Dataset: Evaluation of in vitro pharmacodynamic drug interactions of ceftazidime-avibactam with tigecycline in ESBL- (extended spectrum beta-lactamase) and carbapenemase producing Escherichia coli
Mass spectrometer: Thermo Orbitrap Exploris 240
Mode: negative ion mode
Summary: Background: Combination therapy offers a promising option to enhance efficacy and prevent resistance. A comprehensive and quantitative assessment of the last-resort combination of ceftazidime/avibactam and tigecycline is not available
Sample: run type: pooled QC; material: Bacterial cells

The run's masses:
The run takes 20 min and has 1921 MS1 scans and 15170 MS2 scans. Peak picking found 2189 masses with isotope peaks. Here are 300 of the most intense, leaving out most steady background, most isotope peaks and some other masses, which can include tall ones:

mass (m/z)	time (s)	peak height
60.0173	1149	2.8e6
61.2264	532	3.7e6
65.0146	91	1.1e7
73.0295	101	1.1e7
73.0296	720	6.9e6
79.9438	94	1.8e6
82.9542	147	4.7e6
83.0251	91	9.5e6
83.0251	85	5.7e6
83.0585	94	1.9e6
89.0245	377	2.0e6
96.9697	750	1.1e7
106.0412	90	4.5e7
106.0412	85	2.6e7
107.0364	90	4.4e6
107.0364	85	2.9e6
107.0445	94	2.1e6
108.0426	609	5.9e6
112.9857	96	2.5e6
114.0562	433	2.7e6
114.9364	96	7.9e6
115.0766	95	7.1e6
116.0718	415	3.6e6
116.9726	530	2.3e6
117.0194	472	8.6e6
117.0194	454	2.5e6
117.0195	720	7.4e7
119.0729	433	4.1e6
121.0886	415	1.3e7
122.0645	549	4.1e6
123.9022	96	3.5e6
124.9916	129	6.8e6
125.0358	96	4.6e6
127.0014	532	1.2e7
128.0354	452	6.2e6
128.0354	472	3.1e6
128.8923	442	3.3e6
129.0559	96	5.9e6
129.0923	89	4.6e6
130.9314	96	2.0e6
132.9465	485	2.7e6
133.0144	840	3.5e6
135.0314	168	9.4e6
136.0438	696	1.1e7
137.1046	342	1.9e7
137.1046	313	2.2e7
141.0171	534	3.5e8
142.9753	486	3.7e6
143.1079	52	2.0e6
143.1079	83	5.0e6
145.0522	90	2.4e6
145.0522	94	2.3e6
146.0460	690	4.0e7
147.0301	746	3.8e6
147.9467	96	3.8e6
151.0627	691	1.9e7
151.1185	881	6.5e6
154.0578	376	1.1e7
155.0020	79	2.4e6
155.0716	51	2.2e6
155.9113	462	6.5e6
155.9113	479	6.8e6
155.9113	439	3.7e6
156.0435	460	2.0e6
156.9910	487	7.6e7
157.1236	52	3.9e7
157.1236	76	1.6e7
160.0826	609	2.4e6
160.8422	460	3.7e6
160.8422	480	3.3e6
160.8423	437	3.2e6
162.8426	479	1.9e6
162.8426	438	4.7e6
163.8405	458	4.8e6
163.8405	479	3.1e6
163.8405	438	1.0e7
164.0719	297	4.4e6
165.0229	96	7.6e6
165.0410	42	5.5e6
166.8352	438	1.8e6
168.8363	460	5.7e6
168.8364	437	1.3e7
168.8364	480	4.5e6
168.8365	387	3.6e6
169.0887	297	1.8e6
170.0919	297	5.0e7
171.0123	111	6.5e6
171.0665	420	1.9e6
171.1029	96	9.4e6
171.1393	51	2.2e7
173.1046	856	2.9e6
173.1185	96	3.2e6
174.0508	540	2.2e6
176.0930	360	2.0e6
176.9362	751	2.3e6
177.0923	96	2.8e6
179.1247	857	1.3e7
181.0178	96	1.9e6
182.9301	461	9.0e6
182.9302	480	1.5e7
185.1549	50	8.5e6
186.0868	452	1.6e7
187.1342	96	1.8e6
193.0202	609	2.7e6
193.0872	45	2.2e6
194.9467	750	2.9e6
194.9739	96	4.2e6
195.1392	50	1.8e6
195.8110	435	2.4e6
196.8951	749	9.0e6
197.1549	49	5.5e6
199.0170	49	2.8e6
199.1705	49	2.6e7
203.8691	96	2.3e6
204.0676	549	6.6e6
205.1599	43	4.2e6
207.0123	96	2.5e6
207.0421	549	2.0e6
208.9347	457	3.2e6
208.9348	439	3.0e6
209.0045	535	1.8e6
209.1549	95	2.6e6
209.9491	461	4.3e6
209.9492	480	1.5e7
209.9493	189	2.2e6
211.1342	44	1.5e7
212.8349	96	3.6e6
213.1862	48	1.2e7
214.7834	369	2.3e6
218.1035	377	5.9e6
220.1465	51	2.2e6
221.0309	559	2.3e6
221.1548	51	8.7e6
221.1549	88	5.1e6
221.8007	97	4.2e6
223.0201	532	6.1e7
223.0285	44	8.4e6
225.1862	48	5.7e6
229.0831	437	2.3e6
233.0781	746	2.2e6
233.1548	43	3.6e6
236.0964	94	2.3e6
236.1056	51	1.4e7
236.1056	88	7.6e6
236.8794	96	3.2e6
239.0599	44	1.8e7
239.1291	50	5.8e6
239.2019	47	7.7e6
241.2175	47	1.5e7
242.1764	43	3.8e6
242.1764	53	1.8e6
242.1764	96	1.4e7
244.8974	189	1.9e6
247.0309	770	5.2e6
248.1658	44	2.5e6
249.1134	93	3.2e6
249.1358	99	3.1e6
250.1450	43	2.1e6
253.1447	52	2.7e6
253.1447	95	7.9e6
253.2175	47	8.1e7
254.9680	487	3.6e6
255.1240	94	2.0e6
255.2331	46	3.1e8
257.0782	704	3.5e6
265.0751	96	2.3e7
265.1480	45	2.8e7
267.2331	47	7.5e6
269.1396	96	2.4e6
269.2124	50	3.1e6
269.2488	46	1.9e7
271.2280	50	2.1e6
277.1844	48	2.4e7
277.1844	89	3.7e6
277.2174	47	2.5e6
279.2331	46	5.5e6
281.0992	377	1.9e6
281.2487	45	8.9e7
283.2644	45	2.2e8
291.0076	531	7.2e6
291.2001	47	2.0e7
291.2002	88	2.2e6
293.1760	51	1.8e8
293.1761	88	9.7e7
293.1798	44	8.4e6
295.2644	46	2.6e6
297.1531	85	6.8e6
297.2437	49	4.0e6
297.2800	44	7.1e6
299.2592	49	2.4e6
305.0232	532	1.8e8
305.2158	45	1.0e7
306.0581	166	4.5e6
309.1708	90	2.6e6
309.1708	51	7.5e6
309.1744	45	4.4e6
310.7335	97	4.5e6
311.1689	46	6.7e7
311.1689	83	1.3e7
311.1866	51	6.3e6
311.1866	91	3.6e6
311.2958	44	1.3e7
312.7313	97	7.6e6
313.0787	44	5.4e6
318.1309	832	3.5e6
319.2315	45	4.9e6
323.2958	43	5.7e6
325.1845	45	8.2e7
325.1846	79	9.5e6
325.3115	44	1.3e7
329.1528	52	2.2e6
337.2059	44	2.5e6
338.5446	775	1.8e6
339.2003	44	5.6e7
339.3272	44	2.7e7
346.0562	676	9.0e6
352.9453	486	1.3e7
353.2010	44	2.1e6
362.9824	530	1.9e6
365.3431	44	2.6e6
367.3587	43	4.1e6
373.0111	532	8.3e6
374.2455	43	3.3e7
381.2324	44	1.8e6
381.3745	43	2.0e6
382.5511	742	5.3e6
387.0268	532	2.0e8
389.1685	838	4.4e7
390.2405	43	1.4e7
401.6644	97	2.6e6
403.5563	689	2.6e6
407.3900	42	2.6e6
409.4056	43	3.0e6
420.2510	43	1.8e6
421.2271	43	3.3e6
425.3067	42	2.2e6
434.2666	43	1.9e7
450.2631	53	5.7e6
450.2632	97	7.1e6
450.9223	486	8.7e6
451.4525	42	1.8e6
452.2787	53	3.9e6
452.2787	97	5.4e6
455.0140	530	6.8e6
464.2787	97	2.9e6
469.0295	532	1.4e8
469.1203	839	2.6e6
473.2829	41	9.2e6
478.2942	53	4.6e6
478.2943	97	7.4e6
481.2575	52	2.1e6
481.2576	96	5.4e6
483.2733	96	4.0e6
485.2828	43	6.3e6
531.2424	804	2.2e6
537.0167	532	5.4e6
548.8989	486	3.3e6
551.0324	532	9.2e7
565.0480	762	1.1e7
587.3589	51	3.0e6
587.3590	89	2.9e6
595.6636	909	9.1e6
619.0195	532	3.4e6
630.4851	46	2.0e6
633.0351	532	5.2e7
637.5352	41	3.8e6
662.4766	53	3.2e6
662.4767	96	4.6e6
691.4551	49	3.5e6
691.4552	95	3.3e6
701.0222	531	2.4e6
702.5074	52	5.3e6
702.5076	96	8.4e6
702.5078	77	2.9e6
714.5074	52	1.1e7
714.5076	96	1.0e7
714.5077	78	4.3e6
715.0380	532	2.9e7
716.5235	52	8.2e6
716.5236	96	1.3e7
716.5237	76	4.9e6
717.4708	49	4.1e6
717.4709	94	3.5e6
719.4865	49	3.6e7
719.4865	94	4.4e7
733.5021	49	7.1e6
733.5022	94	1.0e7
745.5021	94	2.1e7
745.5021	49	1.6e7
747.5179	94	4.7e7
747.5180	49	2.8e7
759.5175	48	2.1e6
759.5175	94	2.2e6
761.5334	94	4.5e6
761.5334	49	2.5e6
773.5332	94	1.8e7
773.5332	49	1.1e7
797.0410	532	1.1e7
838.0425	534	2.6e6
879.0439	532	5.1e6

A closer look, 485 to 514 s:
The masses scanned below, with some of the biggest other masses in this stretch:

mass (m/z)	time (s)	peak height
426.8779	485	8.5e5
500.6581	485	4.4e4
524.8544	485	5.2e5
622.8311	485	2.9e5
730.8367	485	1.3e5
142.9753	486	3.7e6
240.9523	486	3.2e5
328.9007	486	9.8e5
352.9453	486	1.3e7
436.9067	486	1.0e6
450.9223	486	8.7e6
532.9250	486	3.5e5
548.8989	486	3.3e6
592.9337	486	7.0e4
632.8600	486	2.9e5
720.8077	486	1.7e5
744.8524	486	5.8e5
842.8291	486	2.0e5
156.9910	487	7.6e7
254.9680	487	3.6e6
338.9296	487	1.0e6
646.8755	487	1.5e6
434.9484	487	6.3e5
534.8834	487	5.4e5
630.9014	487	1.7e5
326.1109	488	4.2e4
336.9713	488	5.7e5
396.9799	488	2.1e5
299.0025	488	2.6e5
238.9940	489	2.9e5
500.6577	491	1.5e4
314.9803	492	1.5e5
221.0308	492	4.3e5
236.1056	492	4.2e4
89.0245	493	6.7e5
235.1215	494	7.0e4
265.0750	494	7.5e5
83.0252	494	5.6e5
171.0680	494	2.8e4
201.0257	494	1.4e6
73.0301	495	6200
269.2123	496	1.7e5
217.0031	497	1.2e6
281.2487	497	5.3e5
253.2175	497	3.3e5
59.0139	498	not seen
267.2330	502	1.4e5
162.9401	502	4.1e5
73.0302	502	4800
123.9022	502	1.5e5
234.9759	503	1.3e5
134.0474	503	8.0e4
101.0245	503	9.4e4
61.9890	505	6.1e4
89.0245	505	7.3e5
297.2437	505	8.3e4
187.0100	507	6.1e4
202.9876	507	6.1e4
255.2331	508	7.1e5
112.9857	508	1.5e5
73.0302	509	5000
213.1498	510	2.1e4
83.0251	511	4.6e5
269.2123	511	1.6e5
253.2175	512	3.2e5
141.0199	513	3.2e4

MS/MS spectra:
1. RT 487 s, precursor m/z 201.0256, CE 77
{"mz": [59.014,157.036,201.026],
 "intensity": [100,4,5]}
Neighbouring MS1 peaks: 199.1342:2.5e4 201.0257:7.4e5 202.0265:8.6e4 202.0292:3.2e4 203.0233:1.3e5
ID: Candidate ion formulas, none certain: C5H13O4S2-, score 0.11.

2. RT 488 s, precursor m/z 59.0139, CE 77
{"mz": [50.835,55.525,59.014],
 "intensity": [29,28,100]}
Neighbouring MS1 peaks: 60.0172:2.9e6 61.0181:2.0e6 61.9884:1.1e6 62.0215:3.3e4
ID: Composition C2H3O2-; not identified further. This scan alone may not settle the call.

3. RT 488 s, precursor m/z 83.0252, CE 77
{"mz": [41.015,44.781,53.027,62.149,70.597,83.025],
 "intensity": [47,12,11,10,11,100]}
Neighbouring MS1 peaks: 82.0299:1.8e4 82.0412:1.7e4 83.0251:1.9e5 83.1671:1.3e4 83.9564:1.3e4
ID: Ion C3H3N2O-, likely [M-H]- of C3H4N2O; structure open. This scan alone may not settle the call. (p = 0.73).
Possible structures for C3H4N2O [M-H]- (probability): 1,3-Dihydroimidazol-2-one, O=c1[nH]cc[nH]1: 26%; Cyanoacetamide, N#CCC(N)=O: 5%; methyl cyanomethanimidate, COC(=N)C#N: 3%; other: 66%

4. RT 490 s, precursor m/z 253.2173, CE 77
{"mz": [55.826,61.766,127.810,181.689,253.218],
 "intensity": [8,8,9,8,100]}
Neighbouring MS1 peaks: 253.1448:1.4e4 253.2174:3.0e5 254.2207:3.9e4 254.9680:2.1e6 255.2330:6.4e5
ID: Best ion formula, uncertain: C16H29O2-. This scan alone may not settle the call.

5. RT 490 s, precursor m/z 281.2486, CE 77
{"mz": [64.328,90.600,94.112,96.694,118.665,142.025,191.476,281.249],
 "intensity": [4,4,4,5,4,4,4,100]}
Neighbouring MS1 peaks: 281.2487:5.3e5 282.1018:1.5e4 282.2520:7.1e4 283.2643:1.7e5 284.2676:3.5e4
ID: Composition C18H33O2-; not identified further. This scan alone may not settle the call.

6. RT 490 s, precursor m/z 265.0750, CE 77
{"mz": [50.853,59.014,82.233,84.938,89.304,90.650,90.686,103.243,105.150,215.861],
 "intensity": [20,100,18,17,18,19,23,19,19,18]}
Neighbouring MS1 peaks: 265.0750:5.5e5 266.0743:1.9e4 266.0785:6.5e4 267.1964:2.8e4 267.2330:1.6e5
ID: Best ion formula, uncertain: C10H17O6S-. This scan alone may not settle the call. Some main peaks are unassigned, so the spectrum may be mixed.

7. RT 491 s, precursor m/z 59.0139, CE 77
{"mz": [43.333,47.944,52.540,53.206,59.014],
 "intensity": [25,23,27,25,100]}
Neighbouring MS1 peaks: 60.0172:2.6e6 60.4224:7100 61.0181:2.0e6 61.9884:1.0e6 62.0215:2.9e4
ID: Composition C2H3O2-; not identified further. This scan alone may not settle the call. Some main peaks are unassigned, so the spectrum may be mixed.

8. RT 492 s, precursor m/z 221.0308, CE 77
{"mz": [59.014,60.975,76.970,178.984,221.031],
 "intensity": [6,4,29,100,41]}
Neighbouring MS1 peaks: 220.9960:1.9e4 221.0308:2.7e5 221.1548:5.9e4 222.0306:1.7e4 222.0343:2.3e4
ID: Reads as inorganic or metal-containing ion. (p = 0.80)

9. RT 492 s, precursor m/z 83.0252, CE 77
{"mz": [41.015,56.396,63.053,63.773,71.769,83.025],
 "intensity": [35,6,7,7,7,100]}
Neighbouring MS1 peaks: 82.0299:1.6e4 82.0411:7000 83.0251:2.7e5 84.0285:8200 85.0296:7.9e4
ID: Ion C3H3N2O-, likely [M-H]- of C3H4N2O; structure open. This scan alone may not settle the call. (p = 0.91).
Possible structures for C3H4N2O [M-H]- (probability): N-cyanoacetamide, CC(=O)NC#N: 41%; other: 59%

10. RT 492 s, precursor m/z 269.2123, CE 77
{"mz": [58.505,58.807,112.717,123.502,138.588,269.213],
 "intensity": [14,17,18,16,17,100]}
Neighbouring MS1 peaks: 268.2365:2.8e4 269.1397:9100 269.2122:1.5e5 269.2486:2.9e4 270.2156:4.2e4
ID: Best ion formula, uncertain: C16H29O3-. This scan alone may not settle the call.

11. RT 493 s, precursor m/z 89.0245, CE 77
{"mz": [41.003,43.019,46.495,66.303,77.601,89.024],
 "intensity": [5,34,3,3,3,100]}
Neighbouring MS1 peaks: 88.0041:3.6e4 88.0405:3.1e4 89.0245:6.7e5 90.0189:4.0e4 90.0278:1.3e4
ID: Composition C3H5O3-; not identified further. (p = 1.00).
Peaks: 89.024 = precursor; 43.019 = C2H3O- (CH2O2 lost); 41.003 = C2HO- (CH4O2 lost)

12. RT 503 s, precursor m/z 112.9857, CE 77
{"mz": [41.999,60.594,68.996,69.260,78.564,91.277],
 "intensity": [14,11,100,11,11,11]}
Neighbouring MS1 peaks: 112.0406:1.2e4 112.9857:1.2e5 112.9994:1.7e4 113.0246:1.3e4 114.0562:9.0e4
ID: Tentatively Trifluoroacetic acid, O=C(O)C(F)(F)F (C2HF3O2, [M-H]-). (p = 0.52).
Possible structures for C2HF3O2 [M-H]- (probability): Trifluoroacetic acid, O=C(O)C(F)(F)F: 52%; other: 48%
Peaks: 68.996 = CF3- (CO2 lost)

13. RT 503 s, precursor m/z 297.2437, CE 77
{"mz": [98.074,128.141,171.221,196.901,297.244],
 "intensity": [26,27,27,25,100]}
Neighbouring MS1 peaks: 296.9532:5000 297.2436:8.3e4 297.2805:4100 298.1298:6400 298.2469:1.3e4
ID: Composition C18H33O3-; not identified further.

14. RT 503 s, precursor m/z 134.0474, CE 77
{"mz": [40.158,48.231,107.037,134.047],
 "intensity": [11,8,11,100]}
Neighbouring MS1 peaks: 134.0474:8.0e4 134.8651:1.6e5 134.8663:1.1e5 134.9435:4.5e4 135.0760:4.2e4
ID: Composition C5H4N5-; not identified further. This scan alone may not settle the call.

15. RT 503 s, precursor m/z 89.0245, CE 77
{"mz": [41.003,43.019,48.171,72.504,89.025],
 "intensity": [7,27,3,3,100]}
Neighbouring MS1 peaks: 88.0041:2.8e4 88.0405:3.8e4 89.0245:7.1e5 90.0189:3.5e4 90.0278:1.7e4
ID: Composition C3H5O3-; not identified further. (p = 1.00).
Peaks: 89.025 = precursor; 43.019 = C2H3O- (CH2O2 lost); 41.003 = C2HO- (CH4O2 lost)

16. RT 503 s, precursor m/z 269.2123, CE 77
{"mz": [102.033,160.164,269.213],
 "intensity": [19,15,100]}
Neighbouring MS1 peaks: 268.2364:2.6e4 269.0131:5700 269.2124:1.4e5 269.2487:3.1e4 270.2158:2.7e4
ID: Best ion formula, uncertain: C16H29O3-. This scan alone may not settle the call. (p = 0.78)

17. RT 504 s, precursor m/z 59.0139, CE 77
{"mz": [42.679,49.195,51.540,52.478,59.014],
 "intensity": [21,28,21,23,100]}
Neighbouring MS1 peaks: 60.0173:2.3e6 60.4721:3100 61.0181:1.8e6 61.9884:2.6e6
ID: Composition C2H3O2-; not identified further. This scan alone may not settle the call.

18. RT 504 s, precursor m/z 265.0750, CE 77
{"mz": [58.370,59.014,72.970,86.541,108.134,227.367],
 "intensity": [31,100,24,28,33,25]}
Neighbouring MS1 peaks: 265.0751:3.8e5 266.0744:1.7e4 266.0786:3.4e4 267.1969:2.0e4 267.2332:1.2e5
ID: Best ion formula, uncertain: C10H17O6S-. This scan alone may not settle the call. Some main peaks are unassigned, so the spectrum may be mixed.

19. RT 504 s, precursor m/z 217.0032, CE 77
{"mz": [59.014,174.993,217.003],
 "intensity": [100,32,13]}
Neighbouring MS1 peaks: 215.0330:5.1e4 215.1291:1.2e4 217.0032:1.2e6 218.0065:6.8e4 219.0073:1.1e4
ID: Precursor loses C2H2O to 174.993.

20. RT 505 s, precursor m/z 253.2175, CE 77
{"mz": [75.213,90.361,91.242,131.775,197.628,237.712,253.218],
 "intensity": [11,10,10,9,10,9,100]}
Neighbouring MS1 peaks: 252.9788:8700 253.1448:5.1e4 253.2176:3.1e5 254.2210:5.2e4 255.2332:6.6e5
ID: Composition C16H29O2-; not identified further. This scan alone may not settle the call.

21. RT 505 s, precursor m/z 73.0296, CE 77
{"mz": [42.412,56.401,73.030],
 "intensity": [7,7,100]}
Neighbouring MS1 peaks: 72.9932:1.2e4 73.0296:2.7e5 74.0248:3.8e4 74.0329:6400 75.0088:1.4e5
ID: Composition C3H5O2-; not identified further. This scan alone may not settle the call.

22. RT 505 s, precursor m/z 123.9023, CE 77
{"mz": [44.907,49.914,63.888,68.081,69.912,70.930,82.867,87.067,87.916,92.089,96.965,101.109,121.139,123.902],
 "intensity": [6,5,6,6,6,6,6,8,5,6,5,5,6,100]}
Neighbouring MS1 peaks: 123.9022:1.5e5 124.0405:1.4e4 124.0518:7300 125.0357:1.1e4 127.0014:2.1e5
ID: Reads as inorganic or metal-containing ion. (p = 0.65)

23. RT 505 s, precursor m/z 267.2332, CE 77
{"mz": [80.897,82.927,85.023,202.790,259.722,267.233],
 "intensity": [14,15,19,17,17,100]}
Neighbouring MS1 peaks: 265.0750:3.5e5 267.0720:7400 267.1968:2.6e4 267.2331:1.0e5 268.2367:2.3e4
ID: Best ion formula, uncertain: C17H31O2-.

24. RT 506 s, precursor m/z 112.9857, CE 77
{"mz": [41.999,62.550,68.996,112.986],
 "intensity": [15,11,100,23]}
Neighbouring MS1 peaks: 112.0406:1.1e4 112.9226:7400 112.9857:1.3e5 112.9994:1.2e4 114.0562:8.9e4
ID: Tentatively Trifluoroacetic acid, O=C(O)C(F)(F)F (C2HF3O2, [M-H]-). (p = 0.52). Class: Carboxylic acids and derivatives.
Possible structures for C2HF3O2 [M-H]- (probability): Trifluoroacetic acid, O=C(O)C(F)(F)F: 52%; other: 48%
Peaks: 112.986 = precursor; 68.996 = CF3- (CO2 lost)

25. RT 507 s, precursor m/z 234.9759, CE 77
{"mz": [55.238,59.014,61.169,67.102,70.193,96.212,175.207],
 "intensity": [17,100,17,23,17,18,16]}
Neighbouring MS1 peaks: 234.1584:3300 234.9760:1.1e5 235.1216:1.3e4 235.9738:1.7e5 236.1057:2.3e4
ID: Reads as inorganic or metal-containing ion. This scan alone may not settle the call. (p = 0.78)

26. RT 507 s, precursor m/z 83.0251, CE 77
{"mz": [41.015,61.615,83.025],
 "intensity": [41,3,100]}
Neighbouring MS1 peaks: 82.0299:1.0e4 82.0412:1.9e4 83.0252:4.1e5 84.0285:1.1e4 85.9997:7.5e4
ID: Ion C3H3N2O-, likely [M-H]- of C3H4N2O; structure open. This scan alone may not settle the call. (p = 0.91).
Possible structures for C3H4N2O [M-H]- (probability): N-cyanoacetamide, CC(=O)NC#N: 33%; other: 67%

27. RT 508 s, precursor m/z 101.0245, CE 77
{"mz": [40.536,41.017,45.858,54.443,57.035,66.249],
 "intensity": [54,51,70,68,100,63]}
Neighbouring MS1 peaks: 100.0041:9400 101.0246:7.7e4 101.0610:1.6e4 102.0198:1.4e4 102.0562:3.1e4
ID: Composition C4H5O3-; not identified further. This scan alone may not settle the call. Some main peaks are unassigned, so the spectrum may be mixed.

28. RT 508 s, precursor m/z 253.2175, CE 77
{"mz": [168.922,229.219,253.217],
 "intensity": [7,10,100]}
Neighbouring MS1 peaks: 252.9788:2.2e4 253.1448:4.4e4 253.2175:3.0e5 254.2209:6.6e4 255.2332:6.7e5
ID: Composition C16H29O2-; not identified further. This scan alone may not settle the call.

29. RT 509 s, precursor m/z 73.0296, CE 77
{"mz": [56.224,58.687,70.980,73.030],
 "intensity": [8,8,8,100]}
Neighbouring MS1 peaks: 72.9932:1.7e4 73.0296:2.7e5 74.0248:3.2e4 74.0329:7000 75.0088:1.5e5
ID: Composition C3H5O2-; not identified further. This scan alone may not settle the call.

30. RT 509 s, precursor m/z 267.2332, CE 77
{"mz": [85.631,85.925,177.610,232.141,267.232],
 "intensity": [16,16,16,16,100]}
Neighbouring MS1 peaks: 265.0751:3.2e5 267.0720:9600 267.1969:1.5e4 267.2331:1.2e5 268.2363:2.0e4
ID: Best ion formula, uncertain: C17H31O2-. This scan alone may not settle the call.

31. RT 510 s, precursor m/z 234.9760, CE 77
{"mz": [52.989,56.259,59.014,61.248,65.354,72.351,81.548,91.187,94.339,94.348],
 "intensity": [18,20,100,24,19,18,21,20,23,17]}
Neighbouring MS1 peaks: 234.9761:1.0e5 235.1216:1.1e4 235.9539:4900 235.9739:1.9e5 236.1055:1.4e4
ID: Reads as inorganic or metal-containing ion. This scan alone may not settle the call. (p = 0.78)

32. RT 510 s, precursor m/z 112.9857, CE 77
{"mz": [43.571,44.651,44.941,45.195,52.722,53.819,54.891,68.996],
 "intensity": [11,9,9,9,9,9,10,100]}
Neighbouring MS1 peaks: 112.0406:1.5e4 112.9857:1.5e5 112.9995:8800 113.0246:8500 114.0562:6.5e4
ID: Tentatively Trifluoroacetic acid, O=C(O)C(F)(F)F (C2HF3O2, [M-H]-). (p = 0.54). Class: Carboxylic acids and derivatives.
Possible structures for C2HF3O2 [M-H]- (probability): Trifluoroacetic acid, O=C(O)C(F)(F)F: 54%; 2,2-difluoro-2-hydroxyacetyl fluoride, O=C(F)C(O)(F)F: 11%; 3,3,4-trifluorodioxetane, FC1OOC1(F)F: 5%; other: 30%
Peaks: 68.996 = CF3- (CO2 lost)

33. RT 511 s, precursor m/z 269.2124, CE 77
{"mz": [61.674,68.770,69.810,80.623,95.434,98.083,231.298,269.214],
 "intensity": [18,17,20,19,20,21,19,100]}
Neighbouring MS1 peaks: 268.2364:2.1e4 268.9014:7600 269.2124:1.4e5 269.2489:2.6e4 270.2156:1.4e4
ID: Best ion formula, uncertain: C16H29O3-. This scan alone may not settle the call. Some main peaks are unassigned, so the spectrum may be mixed.

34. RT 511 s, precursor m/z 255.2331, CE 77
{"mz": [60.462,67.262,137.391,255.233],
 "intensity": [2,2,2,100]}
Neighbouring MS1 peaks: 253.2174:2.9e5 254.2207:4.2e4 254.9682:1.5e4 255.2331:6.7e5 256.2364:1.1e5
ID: Composition C16H31O2-; not identified further. This scan alone may not settle the call.

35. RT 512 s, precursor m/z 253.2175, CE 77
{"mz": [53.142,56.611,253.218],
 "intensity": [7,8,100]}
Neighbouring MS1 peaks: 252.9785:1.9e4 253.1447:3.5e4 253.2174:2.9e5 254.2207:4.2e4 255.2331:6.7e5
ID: Composition C16H29O2-; not identified further. This scan alone may not settle the call.

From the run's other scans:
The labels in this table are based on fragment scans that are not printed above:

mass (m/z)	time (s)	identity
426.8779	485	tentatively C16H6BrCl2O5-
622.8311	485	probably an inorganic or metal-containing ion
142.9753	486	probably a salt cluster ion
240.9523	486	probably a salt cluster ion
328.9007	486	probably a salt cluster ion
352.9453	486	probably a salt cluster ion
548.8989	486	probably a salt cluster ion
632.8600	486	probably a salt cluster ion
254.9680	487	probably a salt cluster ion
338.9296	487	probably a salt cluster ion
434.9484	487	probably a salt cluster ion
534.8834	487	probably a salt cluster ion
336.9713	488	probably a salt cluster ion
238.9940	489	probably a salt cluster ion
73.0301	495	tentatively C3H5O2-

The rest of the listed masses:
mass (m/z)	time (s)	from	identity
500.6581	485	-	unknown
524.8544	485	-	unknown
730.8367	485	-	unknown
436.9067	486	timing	probably [M+HCOO]- of the molecule that gives 426.8779 (tentatively C16H6BrClO5)
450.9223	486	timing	probably [M+CH3COO]- of the molecule that gives 426.8779 (tentatively C16H6BrClO5)
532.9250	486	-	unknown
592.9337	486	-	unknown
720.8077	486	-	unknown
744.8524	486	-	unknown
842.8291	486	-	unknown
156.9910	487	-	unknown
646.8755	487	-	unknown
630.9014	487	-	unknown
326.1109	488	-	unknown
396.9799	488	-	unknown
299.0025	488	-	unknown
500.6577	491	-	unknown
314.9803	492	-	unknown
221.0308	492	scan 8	probably an inorganic or metal-containing ion
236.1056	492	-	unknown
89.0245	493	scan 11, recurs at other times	C3H5O3- (perhaps background, or a peak's tail)
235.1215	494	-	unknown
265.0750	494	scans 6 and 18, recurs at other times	tentatively C10H17O6S- (the spectrum may be mixed) (perhaps background, or a peak's tail)
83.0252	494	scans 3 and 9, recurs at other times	probably C3H4N2O [M-H]- (perhaps background, or a peak's tail)
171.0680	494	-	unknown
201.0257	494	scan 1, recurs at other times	unknown (perhaps background, or a peak's tail)
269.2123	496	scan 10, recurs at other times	tentatively C16H29O3- (perhaps background, or a peak's tail)
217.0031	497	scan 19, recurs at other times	unknown (perhaps background, or a peak's tail)
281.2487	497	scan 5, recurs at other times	probably C18H33O2- (perhaps background, or a peak's tail)
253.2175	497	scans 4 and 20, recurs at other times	tentatively C16H29O2- (perhaps background, or a peak's tail)
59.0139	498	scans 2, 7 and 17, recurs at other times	probably C2H3O2- (not in the survey scan, so doubtful) (perhaps background, or a peak's tail)
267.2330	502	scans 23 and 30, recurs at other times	tentatively C17H31O2- (perhaps background, or a peak's tail)
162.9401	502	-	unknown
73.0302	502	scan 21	probably C3H5O2-
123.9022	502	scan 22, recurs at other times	probably an inorganic or metal-containing ion (perhaps background, or a peak's tail)
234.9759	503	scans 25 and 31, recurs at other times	probably an inorganic or metal-containing ion (perhaps background, or a peak's tail)
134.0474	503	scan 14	probably C5H4N5-
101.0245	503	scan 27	probably C4H5O3- (the spectrum may be mixed)
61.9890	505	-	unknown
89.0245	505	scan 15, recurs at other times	C3H5O3- (perhaps background, or a peak's tail)
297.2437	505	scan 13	probably C18H33O3-
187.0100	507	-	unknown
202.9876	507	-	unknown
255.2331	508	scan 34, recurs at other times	probably C16H31O2- (perhaps background, or a peak's tail)
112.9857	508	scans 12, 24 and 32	tentatively Trifluoroacetic acid, C2HF3O2 [M-H]-, usually a lab contaminant
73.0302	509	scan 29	probably C3H5O2-
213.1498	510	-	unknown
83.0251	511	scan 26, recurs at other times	probably C3H4N2O [M-H]- (perhaps background, or a peak's tail)
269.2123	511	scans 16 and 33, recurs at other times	tentatively C16H29O3- (perhaps background, or a peak's tail)
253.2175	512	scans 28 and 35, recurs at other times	probably C16H29O2- (perhaps background, or a peak's tail)
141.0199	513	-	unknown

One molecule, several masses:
- At 485 s, 3 masses probably come from one molecule, C16H6BrClO5: 426.8779 [M+Cl]-, 436.9067 [M+HCOO]- and 450.9223 [M+CH3COO]-.